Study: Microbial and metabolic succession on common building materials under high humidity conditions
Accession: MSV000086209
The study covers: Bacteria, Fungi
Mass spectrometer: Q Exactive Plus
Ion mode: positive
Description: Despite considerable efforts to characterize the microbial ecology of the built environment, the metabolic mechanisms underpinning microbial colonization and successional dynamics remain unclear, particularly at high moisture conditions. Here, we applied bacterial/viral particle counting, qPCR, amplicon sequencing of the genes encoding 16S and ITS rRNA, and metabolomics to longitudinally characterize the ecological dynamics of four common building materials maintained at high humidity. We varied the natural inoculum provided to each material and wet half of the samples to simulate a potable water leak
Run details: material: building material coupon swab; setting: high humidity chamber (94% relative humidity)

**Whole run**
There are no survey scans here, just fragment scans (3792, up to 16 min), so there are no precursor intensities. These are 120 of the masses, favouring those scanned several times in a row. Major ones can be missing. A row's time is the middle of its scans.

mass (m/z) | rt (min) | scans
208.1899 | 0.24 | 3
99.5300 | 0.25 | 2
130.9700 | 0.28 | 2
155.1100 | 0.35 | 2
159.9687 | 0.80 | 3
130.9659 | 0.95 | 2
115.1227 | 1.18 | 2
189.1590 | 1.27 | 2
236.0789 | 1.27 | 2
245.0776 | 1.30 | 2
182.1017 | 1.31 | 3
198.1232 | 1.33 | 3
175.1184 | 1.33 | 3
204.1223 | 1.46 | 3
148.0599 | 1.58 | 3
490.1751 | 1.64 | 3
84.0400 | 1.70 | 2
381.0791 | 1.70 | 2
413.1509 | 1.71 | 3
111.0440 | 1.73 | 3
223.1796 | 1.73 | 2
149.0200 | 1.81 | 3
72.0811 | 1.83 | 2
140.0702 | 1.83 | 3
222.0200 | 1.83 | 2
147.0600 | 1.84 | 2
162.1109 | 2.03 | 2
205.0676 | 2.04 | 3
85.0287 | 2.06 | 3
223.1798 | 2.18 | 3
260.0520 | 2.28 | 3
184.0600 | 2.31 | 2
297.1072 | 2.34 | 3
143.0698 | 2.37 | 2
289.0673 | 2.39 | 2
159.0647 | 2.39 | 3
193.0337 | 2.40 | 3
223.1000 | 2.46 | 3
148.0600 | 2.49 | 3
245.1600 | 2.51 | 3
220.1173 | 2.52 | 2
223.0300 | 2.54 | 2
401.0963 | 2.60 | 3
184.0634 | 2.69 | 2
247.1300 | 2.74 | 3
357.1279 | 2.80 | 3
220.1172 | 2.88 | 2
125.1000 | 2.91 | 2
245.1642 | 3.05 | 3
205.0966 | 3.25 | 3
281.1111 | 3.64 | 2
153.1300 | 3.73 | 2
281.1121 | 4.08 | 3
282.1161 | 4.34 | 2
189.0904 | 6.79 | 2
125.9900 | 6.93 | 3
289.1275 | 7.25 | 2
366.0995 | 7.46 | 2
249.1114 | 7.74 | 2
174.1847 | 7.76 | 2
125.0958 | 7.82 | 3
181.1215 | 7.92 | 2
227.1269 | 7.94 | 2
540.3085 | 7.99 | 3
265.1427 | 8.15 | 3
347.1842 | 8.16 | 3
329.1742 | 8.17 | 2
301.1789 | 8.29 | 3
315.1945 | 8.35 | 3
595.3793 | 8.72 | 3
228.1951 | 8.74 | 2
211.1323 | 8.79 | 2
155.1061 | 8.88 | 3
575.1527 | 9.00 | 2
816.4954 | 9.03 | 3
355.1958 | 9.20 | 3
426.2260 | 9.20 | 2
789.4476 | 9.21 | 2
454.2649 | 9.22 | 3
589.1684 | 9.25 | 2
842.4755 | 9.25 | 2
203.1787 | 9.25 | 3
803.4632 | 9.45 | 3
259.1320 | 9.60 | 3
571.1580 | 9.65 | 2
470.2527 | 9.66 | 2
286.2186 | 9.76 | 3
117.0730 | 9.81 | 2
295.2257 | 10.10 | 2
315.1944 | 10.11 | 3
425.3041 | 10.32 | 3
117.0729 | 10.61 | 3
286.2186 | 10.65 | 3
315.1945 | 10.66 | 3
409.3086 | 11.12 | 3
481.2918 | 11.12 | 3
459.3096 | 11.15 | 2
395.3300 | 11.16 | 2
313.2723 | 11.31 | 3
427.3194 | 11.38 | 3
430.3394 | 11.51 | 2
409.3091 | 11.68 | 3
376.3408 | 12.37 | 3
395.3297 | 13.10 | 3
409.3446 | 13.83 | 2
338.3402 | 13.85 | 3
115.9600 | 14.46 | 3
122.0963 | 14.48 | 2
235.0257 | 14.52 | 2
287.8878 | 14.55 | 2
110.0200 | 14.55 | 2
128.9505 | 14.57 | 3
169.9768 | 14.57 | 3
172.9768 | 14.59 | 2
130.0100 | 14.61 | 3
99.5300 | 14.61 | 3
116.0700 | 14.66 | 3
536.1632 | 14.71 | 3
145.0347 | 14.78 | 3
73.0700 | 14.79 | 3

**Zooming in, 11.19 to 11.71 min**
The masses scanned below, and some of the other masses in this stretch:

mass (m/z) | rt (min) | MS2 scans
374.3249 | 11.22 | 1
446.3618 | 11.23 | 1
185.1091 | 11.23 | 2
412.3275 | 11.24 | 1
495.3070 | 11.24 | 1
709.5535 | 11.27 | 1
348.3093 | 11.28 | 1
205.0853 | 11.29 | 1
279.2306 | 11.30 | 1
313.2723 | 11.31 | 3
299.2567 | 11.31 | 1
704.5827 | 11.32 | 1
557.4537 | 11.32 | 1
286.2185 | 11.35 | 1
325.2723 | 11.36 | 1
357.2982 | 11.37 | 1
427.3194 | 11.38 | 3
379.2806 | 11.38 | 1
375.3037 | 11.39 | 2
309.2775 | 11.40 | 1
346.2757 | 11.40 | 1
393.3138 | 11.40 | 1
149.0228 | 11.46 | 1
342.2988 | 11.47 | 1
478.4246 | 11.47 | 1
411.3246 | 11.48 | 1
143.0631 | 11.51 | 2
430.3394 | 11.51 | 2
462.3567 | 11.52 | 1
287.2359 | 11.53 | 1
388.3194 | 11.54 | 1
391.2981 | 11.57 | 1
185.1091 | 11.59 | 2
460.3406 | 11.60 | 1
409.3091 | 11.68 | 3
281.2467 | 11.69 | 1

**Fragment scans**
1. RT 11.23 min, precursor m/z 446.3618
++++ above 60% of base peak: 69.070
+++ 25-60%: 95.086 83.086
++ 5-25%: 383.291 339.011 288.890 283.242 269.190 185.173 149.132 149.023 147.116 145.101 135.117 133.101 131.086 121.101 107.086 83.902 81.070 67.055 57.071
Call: Likely formula C28H44O3 ([M+NH4]+, ion C28H48NO3+). Estimated probability 0.85.
Structure candidates for C28H44O3 [M+NH4]+, most likely first:
  Ergosterol peroxide, CC(C)C(C)C=CC(C)C1CCC2C1(C)CCC1C23C=CC2(CC(O)CCC12C)OO3, p=31%
  3beta,5alpha-dihydroxyergosta-7,22-dien-6-one, CC(C)C(C)C=CC(C)C1CCC2C3=CC(=O)C4(O)CC(O)CCC4(C)C3CCC21C, p=6%
  none of these, p=63%
Peaks:
  283.242: C21H31+
  149.132: C11H17+
  149.023: C8H5O3+
  147.116: C11H15+
  145.101: C11H13+
  135.117: C10H15+
  133.101: C10H13+
  131.086: C10H11+
  121.101: C9H13+
  107.086: C8H11+
  95.086: C7H11+
  83.086: C6H11+
  81.070: C6H9+
  69.070: C5H9+
  67.055: C5H7+
  57.071: C4H9+

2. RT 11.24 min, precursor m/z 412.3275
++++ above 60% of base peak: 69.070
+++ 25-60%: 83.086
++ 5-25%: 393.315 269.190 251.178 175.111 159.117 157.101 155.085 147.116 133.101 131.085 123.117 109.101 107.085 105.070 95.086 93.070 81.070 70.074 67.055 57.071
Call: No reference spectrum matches. No formula scored well. Small ions: 159.117 C12H15+, 157.101 C12H13+, 147.116 C11H15+, 133.101 C10H13+, 131.085 C10H11+, 123.117 C9H15+, 109.101 C8H13+, 107.085 C8H11+, 105.070 C8H9+, 95.086 C7H11+, 93.070 C7H9+, 83.086 C6H11+, 81.070 C6H9+, 69.070 C5H9+, 67.055 C5H7+, 57.071 C4H9+.

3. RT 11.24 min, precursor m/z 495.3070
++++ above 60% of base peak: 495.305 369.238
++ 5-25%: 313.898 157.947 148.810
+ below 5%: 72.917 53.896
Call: Best ion formula, uncertain: C29H44NaO5+. Another ion of the same compound would help confirm this.

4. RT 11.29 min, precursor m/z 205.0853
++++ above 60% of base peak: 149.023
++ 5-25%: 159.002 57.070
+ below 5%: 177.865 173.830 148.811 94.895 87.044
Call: Tentatively Monobutyl phthalate, CCCCOC(=O)c1ccccc1C(=O)O (C12H14O4, [M+H-H2O]+). Estimated probability 0.65.
Structure candidates for C12H14O4 [M+H-H2O]+, most likely first:
  Monobutyl phthalate, CCCCOC(=O)c1ccccc1C(=O)O, p=65%
  none of these, p=35%
Peaks:
  149.023: C8H5O3+
  87.044: C4H7O2+
  57.070: C4H9+

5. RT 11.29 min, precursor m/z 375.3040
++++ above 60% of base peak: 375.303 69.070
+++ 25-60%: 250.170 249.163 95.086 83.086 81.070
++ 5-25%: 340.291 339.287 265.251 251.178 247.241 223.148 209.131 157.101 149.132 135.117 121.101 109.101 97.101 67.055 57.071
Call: Best ion formula, uncertain: C28H39+. Another ion of the same compound would help confirm this. Estimated probability 0.75.
Peaks:
  375.303: C28H39+ (precursor)
  251.178: C19H23+
  249.163: C19H21+
  247.241: C18H31+
  223.148: C17H19+
  209.131: C16H17+
  157.101: C12H13+
  149.132: C11H17+
  135.117: C10H15+
  121.101: C9H13+
  109.101: C8H13+
  97.101: C7H13+
  95.086: C7H11+
  83.086: C6H11+
  81.070: C6H9+
  69.070: C5H9+
  67.055: C5H7+
  57.071: C4H9+

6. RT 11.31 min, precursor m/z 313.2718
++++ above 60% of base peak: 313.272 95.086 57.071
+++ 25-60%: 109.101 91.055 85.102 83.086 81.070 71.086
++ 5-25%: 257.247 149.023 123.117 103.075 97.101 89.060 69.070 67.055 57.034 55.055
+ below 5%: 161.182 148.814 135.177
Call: Likely the lipid MG 16:0 (C19H38O4, [M+H-H2O]+). Estimated probability 0.82.
Peaks:
  313.272: C19H37O3+ (precursor)
  257.247: C16H33O2+
  123.117: C9H15+
  109.101: C8H13+
  103.075: C5H11O2+
  97.101: C7H13+
  95.086: C7H11+
  91.055: C7H7+
  85.102: C6H13+
  83.086: C6H11+
  81.070: C6H9+
  71.086: C5H11+
  69.070: C5H9+
  67.055: C5H7+
  57.071: C4H9+
  57.034: C3H5O+
  55.055: C4H7+

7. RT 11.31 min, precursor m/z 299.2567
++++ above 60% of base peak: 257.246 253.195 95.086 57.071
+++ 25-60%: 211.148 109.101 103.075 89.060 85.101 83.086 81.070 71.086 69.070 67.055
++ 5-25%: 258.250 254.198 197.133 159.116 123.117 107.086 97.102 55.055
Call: A weak lead: MG 15:0, C18H36O4, [M+H-H2O]+. Estimated probability 0.66.
Peaks:
  159.116: C12H15+
  123.117: C9H15+
  109.101: C8H13+
  107.086: C8H11+
  103.075: C5H11O2+
  97.102: C7H13+
  95.086: C7H11+
  85.101: C6H13+
  83.086: C6H11+
  81.070: C6H9+
  71.086: C5H11+
  69.070: C5H9+
  67.055: C5H7+
  57.071: C4H9+
  55.055: C4H7+

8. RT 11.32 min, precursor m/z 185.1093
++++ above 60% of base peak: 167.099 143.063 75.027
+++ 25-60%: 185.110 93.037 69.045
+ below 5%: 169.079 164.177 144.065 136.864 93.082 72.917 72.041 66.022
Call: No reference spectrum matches. No formula scored well. Losses from the precursor: H2O to 167.099, C3H6 to 143.063. Small ions: 69.045 C3H5N2+.

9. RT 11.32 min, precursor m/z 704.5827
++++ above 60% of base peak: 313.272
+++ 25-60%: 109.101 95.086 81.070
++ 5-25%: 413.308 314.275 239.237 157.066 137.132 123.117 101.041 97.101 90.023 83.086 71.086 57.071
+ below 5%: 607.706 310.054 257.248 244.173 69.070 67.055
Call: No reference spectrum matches. No formula scored well. Small ions: 137.132 C10H17+, 123.117 C9H15+, 109.101 C8H13+, 97.101 C7H13+, 95.086 C7H11+, 83.086 C6H11+, 81.070 C6H9+, 71.086 C5H11+.

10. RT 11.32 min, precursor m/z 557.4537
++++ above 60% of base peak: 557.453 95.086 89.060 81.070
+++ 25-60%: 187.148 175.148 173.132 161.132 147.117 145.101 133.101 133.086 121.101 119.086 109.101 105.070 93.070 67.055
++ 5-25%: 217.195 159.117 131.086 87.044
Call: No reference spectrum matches. No formula scored well. Small ions: 173.132 C13H17+, 161.132 C12H17+, 159.117 C12H15+, 147.117 C11H15+, 145.101 C11H13+, 133.101 C10H13+, 133.086 C6H13O3+, 131.086 C10H11+, 121.101 C9H13+, 119.086 C9H11+, 109.101 C8H13+, 105.070 C8H9+, 95.086 C7H11+, 93.070 C7H9+, 89.060 C4H9O2+, 87.044 C4H7O2+, 81.070 C6H9+, 67.055 C5H7+. Commonly read as 133.086 (polyethylene glycol unit), 89.060 (polyethylene glycol unit), though other structures fit.

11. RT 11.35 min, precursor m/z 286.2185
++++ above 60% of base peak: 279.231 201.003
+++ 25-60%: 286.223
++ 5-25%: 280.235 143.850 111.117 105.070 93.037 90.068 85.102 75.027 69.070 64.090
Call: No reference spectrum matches. No formula scored well. Small ions: 111.117 C8H15+, 105.070 C8H9+, 85.102 C6H13+, 69.070 C5H9+.

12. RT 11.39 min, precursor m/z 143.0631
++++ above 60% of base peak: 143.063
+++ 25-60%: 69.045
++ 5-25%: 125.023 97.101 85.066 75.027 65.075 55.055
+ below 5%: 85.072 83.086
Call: Likely formula C6H10N2S ([M+H]+, ion C6H11N2S+). A better scan would help confirm this. Estimated probability 0.83.
Structure candidates for C6H10N2S [M+H]+, most likely first:
  3-imidazol-1-ylpropane-1-thiol, SCCCn1ccnc1, p=21%
  1-imidazol-1-ylpropane-2-thiol, CC(S)Cn1ccnc1, p=3%
  none of these, p=76%
Peaks:
  143.063: C6H11N2S+ (precursor)
  83.086: C6H11+
  75.027: C3H7S+
  69.045: C3H5N2+
  55.055: C4H7+

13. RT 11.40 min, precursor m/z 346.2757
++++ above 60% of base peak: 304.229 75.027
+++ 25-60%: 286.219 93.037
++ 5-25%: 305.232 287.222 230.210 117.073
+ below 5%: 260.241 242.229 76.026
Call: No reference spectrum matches. Tentative formulas, best first: C19H40NO2S+ 0.13. Losses from the precursor: C3H6 to 304.229.

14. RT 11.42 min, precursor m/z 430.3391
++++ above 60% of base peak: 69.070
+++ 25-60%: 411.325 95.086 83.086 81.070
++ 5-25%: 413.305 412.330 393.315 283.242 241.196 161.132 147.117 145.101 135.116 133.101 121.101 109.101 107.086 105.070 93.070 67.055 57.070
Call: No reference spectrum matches. No formula scored well. Small ions: 161.132 C12H17+, 147.117 C11H15+, 145.101 C11H13+, 135.116 C10H15+, 133.101 C10H13+, 121.101 C9H13+, 109.101 C8H13+, 107.086 C8H11+, 105.070 C8H9+, 95.086 C7H11+, 93.070 C7H9+, 83.086 C6H11+, 81.070 C6H9+, 69.070 C5H9+, 67.055 C5H7+, 57.070 C4H9+.

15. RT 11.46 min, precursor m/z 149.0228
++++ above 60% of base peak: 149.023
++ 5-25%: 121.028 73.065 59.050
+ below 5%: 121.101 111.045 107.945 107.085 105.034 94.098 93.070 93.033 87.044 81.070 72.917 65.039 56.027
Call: Ion formula C8H5O3+; adduct and structure open.

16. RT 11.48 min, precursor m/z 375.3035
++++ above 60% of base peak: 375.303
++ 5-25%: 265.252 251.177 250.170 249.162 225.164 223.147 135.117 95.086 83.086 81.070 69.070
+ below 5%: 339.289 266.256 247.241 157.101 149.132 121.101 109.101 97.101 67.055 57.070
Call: Ion formula C28H39+; adduct and structure open. Another ion of the same compound would help confirm this. Estimated probability 0.93.
Peaks:
  375.303: C28H39+ (precursor)
  247.241: C18H31+
  225.164: C17H21+
  157.101: C12H13+
  149.132: C11H17+
  135.117: C10H15+
  121.101: C9H13+
  109.101: C8H13+
  97.101: C7H13+
  95.086: C7H11+
  83.086: C6H11+
  81.070: C6H9+
  69.070: C5H9+
  67.055: C5H7+
  57.070: C4H9+

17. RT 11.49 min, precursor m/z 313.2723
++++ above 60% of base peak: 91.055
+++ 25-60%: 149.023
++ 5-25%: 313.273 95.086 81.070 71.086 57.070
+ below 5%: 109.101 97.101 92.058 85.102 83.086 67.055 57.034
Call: A weak lead: MG 16:0, C19H38O4, [M+H-H2O]+. Estimated probability 0.57.
Peaks:
  313.273: C19H37O3+ (precursor)
  95.086: C7H11+
  91.055: C7H7+
  83.086: C6H11+
  81.070: C6H9+
  71.086: C5H11+
  57.070: C4H9+

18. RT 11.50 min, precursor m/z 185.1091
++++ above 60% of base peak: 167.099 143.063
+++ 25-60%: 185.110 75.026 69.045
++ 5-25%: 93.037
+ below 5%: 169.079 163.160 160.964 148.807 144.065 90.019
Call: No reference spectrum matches. No formula scored well. Losses from the precursor: H2O to 167.099, C3H6 to 143.063.

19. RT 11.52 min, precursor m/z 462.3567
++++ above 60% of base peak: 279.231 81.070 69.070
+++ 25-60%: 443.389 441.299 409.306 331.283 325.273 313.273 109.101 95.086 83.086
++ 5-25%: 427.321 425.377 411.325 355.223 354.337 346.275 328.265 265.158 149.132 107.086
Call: Best ion formula, uncertain: C28H48NO4+. Estimated probability 0.90.
Peaks:
  427.321: C28H43O3+
  354.337: C22H44NO2+
  346.275: C22H36NO2+
  331.283: C19H39O4+
  328.265: C22H34NO+
  325.273: C20H37O3+
  313.273: C19H37O3+
  279.231: C18H31O2+
  149.132: C11H17+
  109.101: C8H13+
  107.086: C8H11+
  95.086: C7H11+
  83.086: C6H11+
  81.070: C6H9+
  69.070: C5H9+

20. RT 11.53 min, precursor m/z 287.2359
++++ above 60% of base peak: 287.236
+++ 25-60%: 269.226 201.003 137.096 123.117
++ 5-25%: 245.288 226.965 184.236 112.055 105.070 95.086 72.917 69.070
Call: Ion formula C20H31O+; adduct and structure open. Estimated probability 0.97.
Structure candidates for C20H30O [M+H]+, most likely first:
  CC1(C)CCCC2(C)C1CCC13C=CC1C1(CCC23)CO1, p=5%
  C=C1C(=O)C23CCC4C(C)(C)CCCC4(C)C2CCC1C3, p=4%
  2-cyclohexyl-1-[(4-methylphenyl)methyl]cyclohexan-1-ol, Cc1ccc(CC2(O)CCCCC2C2CCCCC2)cc1, p=4%
  none of these, p=87%
Peaks:
  287.236: C20H31O+ (precursor)
  269.226: C20H29+
  137.096: C9H13O+
  123.117: C9H15+
  105.070: C8H9+
  95.086: C7H11+
  69.070: C5H9+

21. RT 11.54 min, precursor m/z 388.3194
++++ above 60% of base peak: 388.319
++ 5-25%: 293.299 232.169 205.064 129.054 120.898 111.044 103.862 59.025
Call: Best ion formula, uncertain: C25H42NO2+.

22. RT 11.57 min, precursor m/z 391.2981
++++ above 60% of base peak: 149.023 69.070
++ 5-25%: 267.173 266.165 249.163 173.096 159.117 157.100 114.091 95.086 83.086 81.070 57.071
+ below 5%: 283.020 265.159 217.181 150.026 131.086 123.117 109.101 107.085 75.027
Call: Ion formula C28H39O+; adduct and structure open. Another ion of the same compound would help confirm this. Estimated probability 0.94.
Peaks:
  267.173: C19H23O+
  265.159: C19H21O+
  249.163: C19H21+
  173.096: C12H13O+
  159.117: C12H15+
  157.100: C12H13+
  131.086: C10H11+
  123.117: C9H15+
  109.101: C8H13+
  107.085: C8H11+
  95.086: C7H11+
  83.086: C6H11+
  81.070: C6H9+
  69.070: C5H9+
  57.071: C4H9+

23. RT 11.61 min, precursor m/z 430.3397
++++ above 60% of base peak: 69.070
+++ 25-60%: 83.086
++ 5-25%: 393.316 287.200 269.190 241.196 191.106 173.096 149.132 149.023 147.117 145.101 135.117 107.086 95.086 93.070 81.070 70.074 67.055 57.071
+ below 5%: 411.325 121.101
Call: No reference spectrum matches. No formula scored well. Small ions: 149.132 C11H17+, 147.117 C11H15+, 145.101 C11H13+, 135.117 C10H15+, 95.086 C7H11+, 93.070 C7H9+, 83.086 C6H11+, 81.070 C6H9+, 69.070 C5H9+.

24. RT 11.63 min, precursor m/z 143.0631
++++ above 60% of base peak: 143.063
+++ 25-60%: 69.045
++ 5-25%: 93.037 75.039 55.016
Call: Likely formula C6H10N2S ([M+H]+, ion C6H11N2S+). Estimated probability 0.90.
Peaks:
  143.063: C6H11N2S+ (precursor)
  69.045: C3H5N2+

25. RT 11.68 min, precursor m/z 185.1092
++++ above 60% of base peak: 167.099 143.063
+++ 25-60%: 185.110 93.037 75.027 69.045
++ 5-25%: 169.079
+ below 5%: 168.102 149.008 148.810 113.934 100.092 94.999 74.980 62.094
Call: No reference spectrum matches. No formula scored well. Losses from the precursor: H2O to 167.099, C3H6 to 143.063.

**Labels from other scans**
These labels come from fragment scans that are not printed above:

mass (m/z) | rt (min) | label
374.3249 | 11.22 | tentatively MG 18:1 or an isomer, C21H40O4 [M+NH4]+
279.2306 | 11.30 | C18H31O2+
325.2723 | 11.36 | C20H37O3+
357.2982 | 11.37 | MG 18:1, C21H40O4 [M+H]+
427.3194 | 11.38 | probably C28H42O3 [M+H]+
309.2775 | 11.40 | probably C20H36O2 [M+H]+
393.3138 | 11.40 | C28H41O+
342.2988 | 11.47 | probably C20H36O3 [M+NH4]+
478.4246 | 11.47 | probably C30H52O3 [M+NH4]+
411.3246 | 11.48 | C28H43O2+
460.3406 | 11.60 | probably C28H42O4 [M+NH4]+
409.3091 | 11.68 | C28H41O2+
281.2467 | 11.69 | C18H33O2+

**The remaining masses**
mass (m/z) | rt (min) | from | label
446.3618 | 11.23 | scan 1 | probably C28H44O3 [M+NH4]+
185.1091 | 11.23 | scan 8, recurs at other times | unlabelled (perhaps background, or a peak's tail)
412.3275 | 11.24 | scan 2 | unlabelled
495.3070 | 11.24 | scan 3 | tentatively C29H44NaO5+
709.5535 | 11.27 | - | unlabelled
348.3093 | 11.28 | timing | probably [M+NH4]+ of the molecule that gives 313.2723 (likely MG 16:0)
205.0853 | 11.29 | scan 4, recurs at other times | tentatively Monobutyl phthalate, C12H14O4 [M+H-H2O]+, usually a lab contaminant (perhaps background, or a peak's tail)
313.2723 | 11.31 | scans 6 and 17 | likely MG 16:0, C19H38O4 [M+H-H2O]+
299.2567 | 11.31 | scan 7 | tentatively MG 15:0, C18H36O4 [M+H-H2O]+
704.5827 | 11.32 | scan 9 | unlabelled
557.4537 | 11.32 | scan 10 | unlabelled
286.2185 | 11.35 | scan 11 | unlabelled
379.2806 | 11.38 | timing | probably [M+Na]+ of the molecule that gives 357.2982 (MG 18:1)
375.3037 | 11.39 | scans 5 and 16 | tentatively C28H39+
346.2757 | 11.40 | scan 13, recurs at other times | unlabelled (perhaps background, or a peak's tail)
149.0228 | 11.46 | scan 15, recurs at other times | probably C8H5O3+ (perhaps background, or a peak's tail)
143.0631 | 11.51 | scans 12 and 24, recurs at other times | probably C6H10N2S [M+H]+ (perhaps background, or a peak's tail)
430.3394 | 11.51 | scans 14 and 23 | unlabelled
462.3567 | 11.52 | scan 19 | tentatively C28H48NO4+
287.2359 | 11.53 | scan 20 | C20H31O+
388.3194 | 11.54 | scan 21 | tentatively C25H42NO2+
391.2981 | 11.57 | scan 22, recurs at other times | probably C28H39O+ (perhaps background, or a peak's tail)
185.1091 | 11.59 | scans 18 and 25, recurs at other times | unlabelled (perhaps background, or a peak's tail)

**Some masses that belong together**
- At 11.31 min, 2 masses probably come from one molecule, likely MG 16:0 (C19H38O4): 313.2723 [M+H-H2O]+ and 348.3093 [M+NH4]+.
- At 11.37 min, 2 masses probably come from one molecule, MG 18:1 (C21H40O4): 357.2982 [M+H]+ and 379.2806 [M+Na]+.